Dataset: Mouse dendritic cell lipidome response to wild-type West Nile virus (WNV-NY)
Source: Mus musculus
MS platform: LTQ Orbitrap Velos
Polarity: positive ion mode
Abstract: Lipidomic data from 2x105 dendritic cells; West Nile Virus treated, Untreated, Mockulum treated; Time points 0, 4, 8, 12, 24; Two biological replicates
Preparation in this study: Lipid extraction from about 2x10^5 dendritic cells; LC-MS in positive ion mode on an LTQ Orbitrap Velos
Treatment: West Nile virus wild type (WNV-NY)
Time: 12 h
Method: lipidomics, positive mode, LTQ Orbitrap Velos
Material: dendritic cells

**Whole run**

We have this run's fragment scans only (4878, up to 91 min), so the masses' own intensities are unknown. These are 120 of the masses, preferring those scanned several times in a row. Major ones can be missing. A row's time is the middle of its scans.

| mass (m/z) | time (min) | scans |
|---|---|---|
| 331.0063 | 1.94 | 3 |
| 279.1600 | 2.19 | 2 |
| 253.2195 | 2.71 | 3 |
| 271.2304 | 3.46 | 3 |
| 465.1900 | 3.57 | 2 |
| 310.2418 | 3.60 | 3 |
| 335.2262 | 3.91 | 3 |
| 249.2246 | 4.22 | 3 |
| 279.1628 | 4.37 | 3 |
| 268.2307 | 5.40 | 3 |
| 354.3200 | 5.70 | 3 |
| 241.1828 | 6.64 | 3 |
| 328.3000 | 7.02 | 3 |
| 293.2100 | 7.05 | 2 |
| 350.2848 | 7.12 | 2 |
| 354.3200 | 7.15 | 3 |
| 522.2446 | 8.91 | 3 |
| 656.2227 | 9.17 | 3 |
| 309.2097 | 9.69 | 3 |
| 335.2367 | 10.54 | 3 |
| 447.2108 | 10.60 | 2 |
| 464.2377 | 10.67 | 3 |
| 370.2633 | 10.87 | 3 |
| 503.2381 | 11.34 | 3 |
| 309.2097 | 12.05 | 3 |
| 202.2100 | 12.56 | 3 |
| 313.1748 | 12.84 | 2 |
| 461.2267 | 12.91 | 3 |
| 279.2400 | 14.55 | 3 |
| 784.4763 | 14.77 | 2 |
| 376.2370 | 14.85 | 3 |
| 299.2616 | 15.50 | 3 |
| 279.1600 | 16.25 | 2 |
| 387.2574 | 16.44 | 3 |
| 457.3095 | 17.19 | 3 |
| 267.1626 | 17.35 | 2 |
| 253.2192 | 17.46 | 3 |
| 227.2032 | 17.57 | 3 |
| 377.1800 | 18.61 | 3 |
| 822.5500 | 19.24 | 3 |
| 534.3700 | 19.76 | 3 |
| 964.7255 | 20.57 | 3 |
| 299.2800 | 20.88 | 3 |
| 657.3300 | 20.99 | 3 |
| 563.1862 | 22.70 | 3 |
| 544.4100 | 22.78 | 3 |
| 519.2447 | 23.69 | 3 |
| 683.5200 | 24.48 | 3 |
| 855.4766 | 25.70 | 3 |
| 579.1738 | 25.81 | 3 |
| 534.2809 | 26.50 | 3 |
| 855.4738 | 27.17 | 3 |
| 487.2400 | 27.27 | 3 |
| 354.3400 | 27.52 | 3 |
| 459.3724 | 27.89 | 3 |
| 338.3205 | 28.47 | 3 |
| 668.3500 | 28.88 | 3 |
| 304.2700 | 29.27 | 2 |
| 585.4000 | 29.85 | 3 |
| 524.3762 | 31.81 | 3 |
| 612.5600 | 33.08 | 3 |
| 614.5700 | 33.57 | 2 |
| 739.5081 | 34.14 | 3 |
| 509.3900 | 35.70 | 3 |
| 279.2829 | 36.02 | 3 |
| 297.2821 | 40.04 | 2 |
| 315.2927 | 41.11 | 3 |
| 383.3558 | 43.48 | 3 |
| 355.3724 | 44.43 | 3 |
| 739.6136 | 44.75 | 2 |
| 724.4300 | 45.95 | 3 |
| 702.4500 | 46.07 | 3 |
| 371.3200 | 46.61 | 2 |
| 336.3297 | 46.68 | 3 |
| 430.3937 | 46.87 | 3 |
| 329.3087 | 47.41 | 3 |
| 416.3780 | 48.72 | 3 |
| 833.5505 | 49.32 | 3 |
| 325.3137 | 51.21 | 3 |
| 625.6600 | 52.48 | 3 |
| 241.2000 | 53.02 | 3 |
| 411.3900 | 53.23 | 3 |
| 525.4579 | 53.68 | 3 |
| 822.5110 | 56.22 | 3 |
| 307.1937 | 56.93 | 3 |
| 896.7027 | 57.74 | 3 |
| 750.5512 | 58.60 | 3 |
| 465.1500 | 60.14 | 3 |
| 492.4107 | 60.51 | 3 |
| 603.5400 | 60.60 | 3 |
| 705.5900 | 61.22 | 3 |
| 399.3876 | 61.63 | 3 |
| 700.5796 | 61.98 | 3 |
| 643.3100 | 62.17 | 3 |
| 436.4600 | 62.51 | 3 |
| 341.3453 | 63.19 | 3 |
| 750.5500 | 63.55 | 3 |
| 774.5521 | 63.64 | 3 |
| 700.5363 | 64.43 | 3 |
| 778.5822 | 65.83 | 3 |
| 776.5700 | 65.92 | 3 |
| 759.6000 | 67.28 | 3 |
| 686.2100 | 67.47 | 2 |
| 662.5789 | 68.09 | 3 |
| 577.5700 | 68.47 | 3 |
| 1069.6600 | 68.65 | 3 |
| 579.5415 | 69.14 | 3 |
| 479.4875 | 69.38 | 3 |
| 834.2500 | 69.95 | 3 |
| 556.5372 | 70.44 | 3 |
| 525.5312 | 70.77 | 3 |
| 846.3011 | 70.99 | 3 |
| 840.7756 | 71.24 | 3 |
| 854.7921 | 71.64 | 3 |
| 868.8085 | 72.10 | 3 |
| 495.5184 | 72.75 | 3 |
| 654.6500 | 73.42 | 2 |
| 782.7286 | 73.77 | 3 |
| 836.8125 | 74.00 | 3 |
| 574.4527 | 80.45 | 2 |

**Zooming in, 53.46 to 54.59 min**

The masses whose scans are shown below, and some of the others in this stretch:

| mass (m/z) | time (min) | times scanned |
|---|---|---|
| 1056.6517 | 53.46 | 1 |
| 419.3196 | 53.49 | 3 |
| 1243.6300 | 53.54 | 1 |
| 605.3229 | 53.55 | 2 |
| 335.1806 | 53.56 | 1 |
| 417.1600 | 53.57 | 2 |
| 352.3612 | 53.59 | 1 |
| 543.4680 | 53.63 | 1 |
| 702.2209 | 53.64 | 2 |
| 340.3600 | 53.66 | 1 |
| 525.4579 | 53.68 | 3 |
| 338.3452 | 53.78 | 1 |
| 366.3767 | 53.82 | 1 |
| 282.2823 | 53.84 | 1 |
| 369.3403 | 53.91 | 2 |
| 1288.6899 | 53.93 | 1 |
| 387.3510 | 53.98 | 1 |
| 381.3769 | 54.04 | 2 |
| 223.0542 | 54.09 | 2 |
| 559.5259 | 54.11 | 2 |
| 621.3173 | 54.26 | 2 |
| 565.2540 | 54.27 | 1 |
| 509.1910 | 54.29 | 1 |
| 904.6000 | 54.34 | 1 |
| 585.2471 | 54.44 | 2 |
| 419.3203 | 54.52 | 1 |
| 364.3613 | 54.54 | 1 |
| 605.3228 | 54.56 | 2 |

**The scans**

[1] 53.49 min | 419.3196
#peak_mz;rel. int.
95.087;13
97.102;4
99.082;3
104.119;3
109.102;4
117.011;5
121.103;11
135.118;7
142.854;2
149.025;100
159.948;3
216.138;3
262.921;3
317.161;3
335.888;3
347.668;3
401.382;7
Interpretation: C26H43O4+; most likely C26H42O4 as [M+H]+. No structure assigned.
Peak assignments: 95.087 C7H11+; 97.102 C7H13+; 121.103 C9H13+; 135.118 C10H15+; 149.025 C8H5O3+

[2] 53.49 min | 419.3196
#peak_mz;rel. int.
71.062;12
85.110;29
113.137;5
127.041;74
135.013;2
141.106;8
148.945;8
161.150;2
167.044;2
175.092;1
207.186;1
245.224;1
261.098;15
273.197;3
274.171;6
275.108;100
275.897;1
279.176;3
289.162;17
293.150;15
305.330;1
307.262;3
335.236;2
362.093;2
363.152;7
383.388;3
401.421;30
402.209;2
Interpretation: Ion formula probably C26H43O4+. A better scan would help confirm this. Some main peaks are unassigned, so the spectrum may be mixed.

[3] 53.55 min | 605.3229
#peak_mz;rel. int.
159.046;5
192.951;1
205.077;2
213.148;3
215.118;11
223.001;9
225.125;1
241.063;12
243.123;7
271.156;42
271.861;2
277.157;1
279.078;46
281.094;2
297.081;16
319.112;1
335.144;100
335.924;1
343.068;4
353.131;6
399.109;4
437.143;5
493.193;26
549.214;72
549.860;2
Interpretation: Composition C33H51O6P2+; not identified further. A better scan would help confirm this.

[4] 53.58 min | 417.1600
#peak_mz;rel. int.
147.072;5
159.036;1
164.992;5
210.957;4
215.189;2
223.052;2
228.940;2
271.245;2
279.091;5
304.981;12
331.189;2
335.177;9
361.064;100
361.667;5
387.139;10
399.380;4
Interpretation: Composition C19H31O6P2+; not identified further. A better scan would help confirm this. Some main peaks are unassigned, so the spectrum may be mixed.

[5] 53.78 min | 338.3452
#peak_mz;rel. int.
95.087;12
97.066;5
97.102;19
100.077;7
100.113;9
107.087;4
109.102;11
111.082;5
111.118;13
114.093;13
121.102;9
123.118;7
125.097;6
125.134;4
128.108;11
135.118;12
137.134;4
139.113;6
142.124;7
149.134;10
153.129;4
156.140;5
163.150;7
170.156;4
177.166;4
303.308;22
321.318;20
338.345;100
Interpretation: Tentatively the lipid FA 22:1 amide (C22H43NO, [M+H]+).
Peak assignments: 95.087 C7H11+; 97.066 C6H9O+; 97.102 C7H13+; 100.077 C5H10NO+; 100.113 C6H14N+; 107.087 C8H11+; 109.102 C8H13+; 111.082 C7H11O+; 111.118 C8H15+; 114.093 C6H12NO+; 121.102 C9H13+; 123.118 C9H15+; 125.097 C8H13O+; 125.134 C9H17+; 128.108 C7H14NO+; 135.118 C10H15+; 137.134 C10H17+; 139.113 C9H15O+; 142.124 C8H16NO+; 149.134 C11H17+; 153.129 C10H17O+; 156.140 C9H18NO+; 163.150 C12H19+; 170.156 C10H20NO+; 177.166 C13H21+; 303.308 C22H39+ loss of H2O + NH3; 321.318 C22H41O+ loss of NH3; 338.345 precursor

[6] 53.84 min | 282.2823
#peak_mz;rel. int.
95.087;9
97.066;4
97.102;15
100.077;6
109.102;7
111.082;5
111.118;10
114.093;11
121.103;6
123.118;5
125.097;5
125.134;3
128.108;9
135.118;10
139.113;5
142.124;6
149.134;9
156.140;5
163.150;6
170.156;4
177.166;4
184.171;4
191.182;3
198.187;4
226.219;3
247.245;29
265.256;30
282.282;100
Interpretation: Tentatively the lipid FA 18:1 amide (C18H35NO, [M+H]+).
Peak assignments: 95.087 C7H11+; 97.066 C6H9O+; 97.102 C7H13+; 100.077 C5H10NO+; 109.102 C8H13+; 111.082 C7H11O+; 111.118 C8H15+; 114.093 C6H12NO+; 121.103 C9H13+; 123.118 C9H15+; 125.097 C8H13O+; 125.134 C9H17+; 128.108 C7H14NO+; 135.118 C10H15+; 139.113 C9H15O+; 142.124 C8H16NO+; 149.134 C11H17+; 156.140 C9H18NO+; 170.156 C10H20NO+; 184.171 C11H22NO+ loss of C7H14; 198.187 C12H24NO+ loss of C6H12; 226.219 C14H28NO+ loss of C4H8; 247.245 C18H31+ loss of H2O + NH3; 265.256 C18H33O+ loss of NH3; 282.282 precursor

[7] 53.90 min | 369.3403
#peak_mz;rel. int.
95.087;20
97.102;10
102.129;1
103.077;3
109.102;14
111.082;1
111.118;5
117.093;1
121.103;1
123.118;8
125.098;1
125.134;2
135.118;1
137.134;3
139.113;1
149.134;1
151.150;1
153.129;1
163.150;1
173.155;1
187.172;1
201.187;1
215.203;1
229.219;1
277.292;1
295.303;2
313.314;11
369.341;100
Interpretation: Composition C23H45O3+; not identified further.
Peak assignments: 95.087 C7H11+; 97.102 C7H13+; 103.077 C5H11O2+; 109.102 C8H13+; 111.118 C8H15+; 117.093 C6H13O2+; 121.103 C9H13+; 123.118 C9H15+; 125.098 C8H13O+; 125.134 C9H17+; 135.118 C10H15+; 137.134 C10H17+; 139.113 C9H15O+; 149.134 C11H17+; 151.150 C11H19+; 163.150 C12H19+; 173.155 C10H21O2+; 201.187 C12H25O2+; 215.203 C13H27O2+; 229.219 C14H29O2+; 277.292 C20H37+ loss of C3H8O3; 295.303 C20H39O+ loss of C3H6O2; 313.314 C20H41O2+ loss of C3H4O; 369.341 precursor

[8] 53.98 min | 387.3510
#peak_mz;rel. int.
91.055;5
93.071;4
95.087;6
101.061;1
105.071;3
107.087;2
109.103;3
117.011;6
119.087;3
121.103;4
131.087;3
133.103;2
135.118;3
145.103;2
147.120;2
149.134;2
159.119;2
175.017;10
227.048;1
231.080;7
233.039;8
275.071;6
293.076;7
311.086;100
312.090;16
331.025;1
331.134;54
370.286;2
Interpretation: Ion formula probably C23H47O4+. Another ion of the same compound would help confirm this.

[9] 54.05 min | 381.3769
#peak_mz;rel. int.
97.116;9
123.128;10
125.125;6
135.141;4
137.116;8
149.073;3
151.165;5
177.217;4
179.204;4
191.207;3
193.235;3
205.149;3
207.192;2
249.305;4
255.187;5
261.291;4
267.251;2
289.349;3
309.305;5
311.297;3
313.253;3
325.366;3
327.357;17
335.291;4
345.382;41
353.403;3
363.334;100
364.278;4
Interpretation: Composition C25H49O2+; not identified further. A better scan would help confirm this. Some main peaks are unassigned, so the spectrum may be mixed.

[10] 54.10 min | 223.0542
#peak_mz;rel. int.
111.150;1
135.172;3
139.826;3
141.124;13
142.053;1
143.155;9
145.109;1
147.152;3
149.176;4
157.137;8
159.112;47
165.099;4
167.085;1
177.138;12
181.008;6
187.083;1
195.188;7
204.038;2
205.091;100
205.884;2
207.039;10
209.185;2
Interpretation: Unknown.

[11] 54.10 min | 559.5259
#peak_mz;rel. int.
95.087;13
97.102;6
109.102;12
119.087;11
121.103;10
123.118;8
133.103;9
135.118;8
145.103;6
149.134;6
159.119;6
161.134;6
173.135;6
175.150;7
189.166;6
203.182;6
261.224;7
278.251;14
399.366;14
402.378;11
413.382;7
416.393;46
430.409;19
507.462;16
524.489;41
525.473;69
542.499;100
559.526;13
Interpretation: Ion formula probably C36H67N2O2+. A better scan would help confirm this.
Peak assignments: 95.087 C7H11+; 97.102 C7H13+; 109.102 C8H13+; 119.087 C9H11+; 121.103 C9H13+; 123.118 C9H15+; 133.103 C10H13+; 135.118 C10H15+; 145.103 C11H13+; 149.134 C11H17+; 159.119 C12H15+; 161.134 C12H17+; 173.135 C13H17+; 175.150 C13H19+; 189.166 C14H21+; 203.182 C15H23+; 261.224 C18H29O+; 278.251 C18H32NO+; 399.366 C28H47O+; 402.378 C27H48NO+; 413.382 C29H49O+; 416.393 C28H50NO+; 430.409 C29H52NO+; 524.489 C36H62NO+ loss of H2O + NH3; 542.499 C36H64NO2+ loss of NH3; 559.526 precursor

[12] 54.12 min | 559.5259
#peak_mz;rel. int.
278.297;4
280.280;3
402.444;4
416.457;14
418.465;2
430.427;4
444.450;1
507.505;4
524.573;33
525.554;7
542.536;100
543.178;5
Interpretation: Likely inorganic or metal-containing ion.

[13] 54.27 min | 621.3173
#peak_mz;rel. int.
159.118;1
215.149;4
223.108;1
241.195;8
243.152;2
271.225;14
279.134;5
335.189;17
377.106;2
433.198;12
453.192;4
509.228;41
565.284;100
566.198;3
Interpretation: C33H51O7P2+; most likely C33H50O7P2 as [M+H]+. No structure assigned. A better scan would help confirm this.
Chance of each structure for C33H50O7P2 [M+H]+: CC(C)(C)c1ccc(OP2OCC3(CO2)COP(=O)(Oc2ccc(C(C)(C)C)cc2C(C)(C)C)OC3)c(C(C)(C)C)c1: 29%; CC(C)(C)c1ccc(OP2(=O)OCC3(CO2)COP(=O)(c2ccc(C(C)(C)C)cc2C(C)(C)C)OC3)c(C(C)(C)C)c1 (in silico): 3%; other: 68%
Peak assignments: 241.195 C18H25+; 433.198 C20H35O6P2+; 509.228 C26H39O6P2+; 565.284 C30H47O6P2+ loss of C3H4O

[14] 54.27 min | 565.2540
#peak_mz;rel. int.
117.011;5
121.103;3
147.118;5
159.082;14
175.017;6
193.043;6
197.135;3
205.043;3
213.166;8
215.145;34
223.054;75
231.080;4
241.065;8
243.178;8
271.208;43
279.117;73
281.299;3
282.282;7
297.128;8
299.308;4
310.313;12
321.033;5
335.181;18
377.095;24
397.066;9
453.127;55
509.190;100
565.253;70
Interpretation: Ion formula probably C29H43O7P2+.
Peak assignments: 147.118 C11H15+; 159.082 C11H11O+; 175.017 C6H8O4P+; 213.166 C16H21+; 215.145 C15H19O+; 231.080 C10H16O4P+; 243.178 C17H23O+; 271.208 C19H27O+; 321.033 C11H15O7P2+; 377.095 C15H23O7P2+; 397.066 C17H19O7P2+; 453.127 C21H27O7P2+; 509.190 C25H35O7P2+ loss of C4H8; 565.253 precursor

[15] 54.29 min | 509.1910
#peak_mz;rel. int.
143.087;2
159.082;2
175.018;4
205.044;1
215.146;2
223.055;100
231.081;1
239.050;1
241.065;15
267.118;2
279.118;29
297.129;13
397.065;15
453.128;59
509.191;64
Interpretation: Likely metal adduct ion.

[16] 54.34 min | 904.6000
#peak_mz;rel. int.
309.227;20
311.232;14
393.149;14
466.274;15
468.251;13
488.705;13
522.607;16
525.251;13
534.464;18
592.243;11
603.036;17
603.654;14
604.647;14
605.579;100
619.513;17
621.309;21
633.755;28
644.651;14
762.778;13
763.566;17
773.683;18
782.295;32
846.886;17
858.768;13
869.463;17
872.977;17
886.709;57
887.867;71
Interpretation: Ion formula probably C47H87NO13P+. A better scan would help confirm this.

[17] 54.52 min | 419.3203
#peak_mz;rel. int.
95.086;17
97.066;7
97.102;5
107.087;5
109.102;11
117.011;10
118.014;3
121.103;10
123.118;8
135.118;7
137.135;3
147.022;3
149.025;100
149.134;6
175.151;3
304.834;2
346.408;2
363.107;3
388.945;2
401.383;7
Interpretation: C26H43O4+; most likely C26H42O4 as [M+H]+. No structure assigned. Class: Benzene and substituted derivatives.
Chance of each structure for C26H42O4 [M+H]+: Diisononyl phthalate, CC(C)CCCCCCOC(=O)c1ccccc1C(=O)OCCCCCCC(C)C: 24%; 2-(16-methylheptadecoxycarbonyl)benzoic acid, CC(C)CCCCCCCCCCCCCCCOC(=O)c1ccccc1C(=O)O: 7%; 2-octadecoxycarbonylbenzoic acid, CCCCCCCCCCCCCCCCCCOC(=O)c1ccccc1C(=O)O: 6%; Octyl decyl phthalate, CCCCCCCCCCOC(=O)c1ccccc1C(=O)OCCCCCCCC: 4%; bis(2,3-dimethylheptan-2-yl) benzene-1,2-dicarboxylate, CCCCC(C)C(C)(C)OC(=O)c1ccccc1C(=O)OC(C)(C)C(C)CCCC: 3%; other: 56%
Peak assignments: 95.086 C7H11+; 97.066 C6H9O+; 97.102 C7H13+; 107.087 C8H11+; 109.102 C8H13+; 121.103 C9H13+; 123.118 C9H15+; 135.118 C10H15+; 149.025 C8H5O3+; 149.134 C11H17+

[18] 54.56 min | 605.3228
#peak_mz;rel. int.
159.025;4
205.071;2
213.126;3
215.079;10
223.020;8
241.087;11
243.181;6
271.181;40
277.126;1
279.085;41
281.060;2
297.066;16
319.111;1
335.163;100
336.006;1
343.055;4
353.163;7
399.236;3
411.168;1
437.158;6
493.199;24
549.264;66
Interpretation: Composition C33H51O6P2+; not identified further. A better scan would help confirm this.

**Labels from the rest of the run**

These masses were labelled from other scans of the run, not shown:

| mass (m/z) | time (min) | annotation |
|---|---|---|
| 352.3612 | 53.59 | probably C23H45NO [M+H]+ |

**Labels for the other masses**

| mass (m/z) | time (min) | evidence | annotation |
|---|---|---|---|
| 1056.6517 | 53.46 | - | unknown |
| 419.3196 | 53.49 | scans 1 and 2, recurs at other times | probably C26H42O4 [M+H]+ (perhaps background, or a peak's tail) |
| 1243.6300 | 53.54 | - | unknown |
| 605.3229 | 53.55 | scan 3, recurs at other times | probably C33H51O6P2+ (perhaps background, or a peak's tail) |
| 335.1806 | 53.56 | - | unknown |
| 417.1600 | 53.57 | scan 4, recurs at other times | probably C19H31O6P2+ (the spectrum may be mixed) (perhaps background, or a peak's tail) |
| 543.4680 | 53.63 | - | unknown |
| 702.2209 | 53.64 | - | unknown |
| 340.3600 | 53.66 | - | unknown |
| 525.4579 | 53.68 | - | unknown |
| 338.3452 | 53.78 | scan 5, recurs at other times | tentatively FA 22:1 amide, C22H43NO [M+H]+, usually a lab contaminant (perhaps background, or a peak's tail) |
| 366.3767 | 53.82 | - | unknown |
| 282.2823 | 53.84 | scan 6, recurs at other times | tentatively FA 18:1 amide, C18H35NO [M+H]+, usually a lab contaminant (perhaps background, or a peak's tail) |
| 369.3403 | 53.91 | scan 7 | C23H45O3+ |
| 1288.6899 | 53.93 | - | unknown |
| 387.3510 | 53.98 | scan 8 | tentatively C23H47O4+ |
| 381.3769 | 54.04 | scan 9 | probably C25H49O2+ (the spectrum may be mixed) |
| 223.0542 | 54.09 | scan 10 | unknown |
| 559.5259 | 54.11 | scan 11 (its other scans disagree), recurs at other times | tentatively C36H67N2O2+ (perhaps background, or a peak's tail) |
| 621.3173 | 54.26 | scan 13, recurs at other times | probably C33H50O7P2 [M+H]+ (perhaps background, or a peak's tail) |
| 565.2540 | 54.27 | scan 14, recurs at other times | tentatively C29H43O7P2+ (perhaps background, or a peak's tail) |
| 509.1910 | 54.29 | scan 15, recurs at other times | probably a metal adduct ion (perhaps background, or a peak's tail) |
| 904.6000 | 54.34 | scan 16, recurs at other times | tentatively C47H87NO13P+ (perhaps background, or a peak's tail) |
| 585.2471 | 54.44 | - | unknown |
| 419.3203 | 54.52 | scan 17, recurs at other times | probably C26H42O4 [M+H]+ (perhaps background, or a peak's tail) |
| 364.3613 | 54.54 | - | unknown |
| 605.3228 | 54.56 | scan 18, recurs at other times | probably C33H51O6P2+ (perhaps background, or a peak's tail) |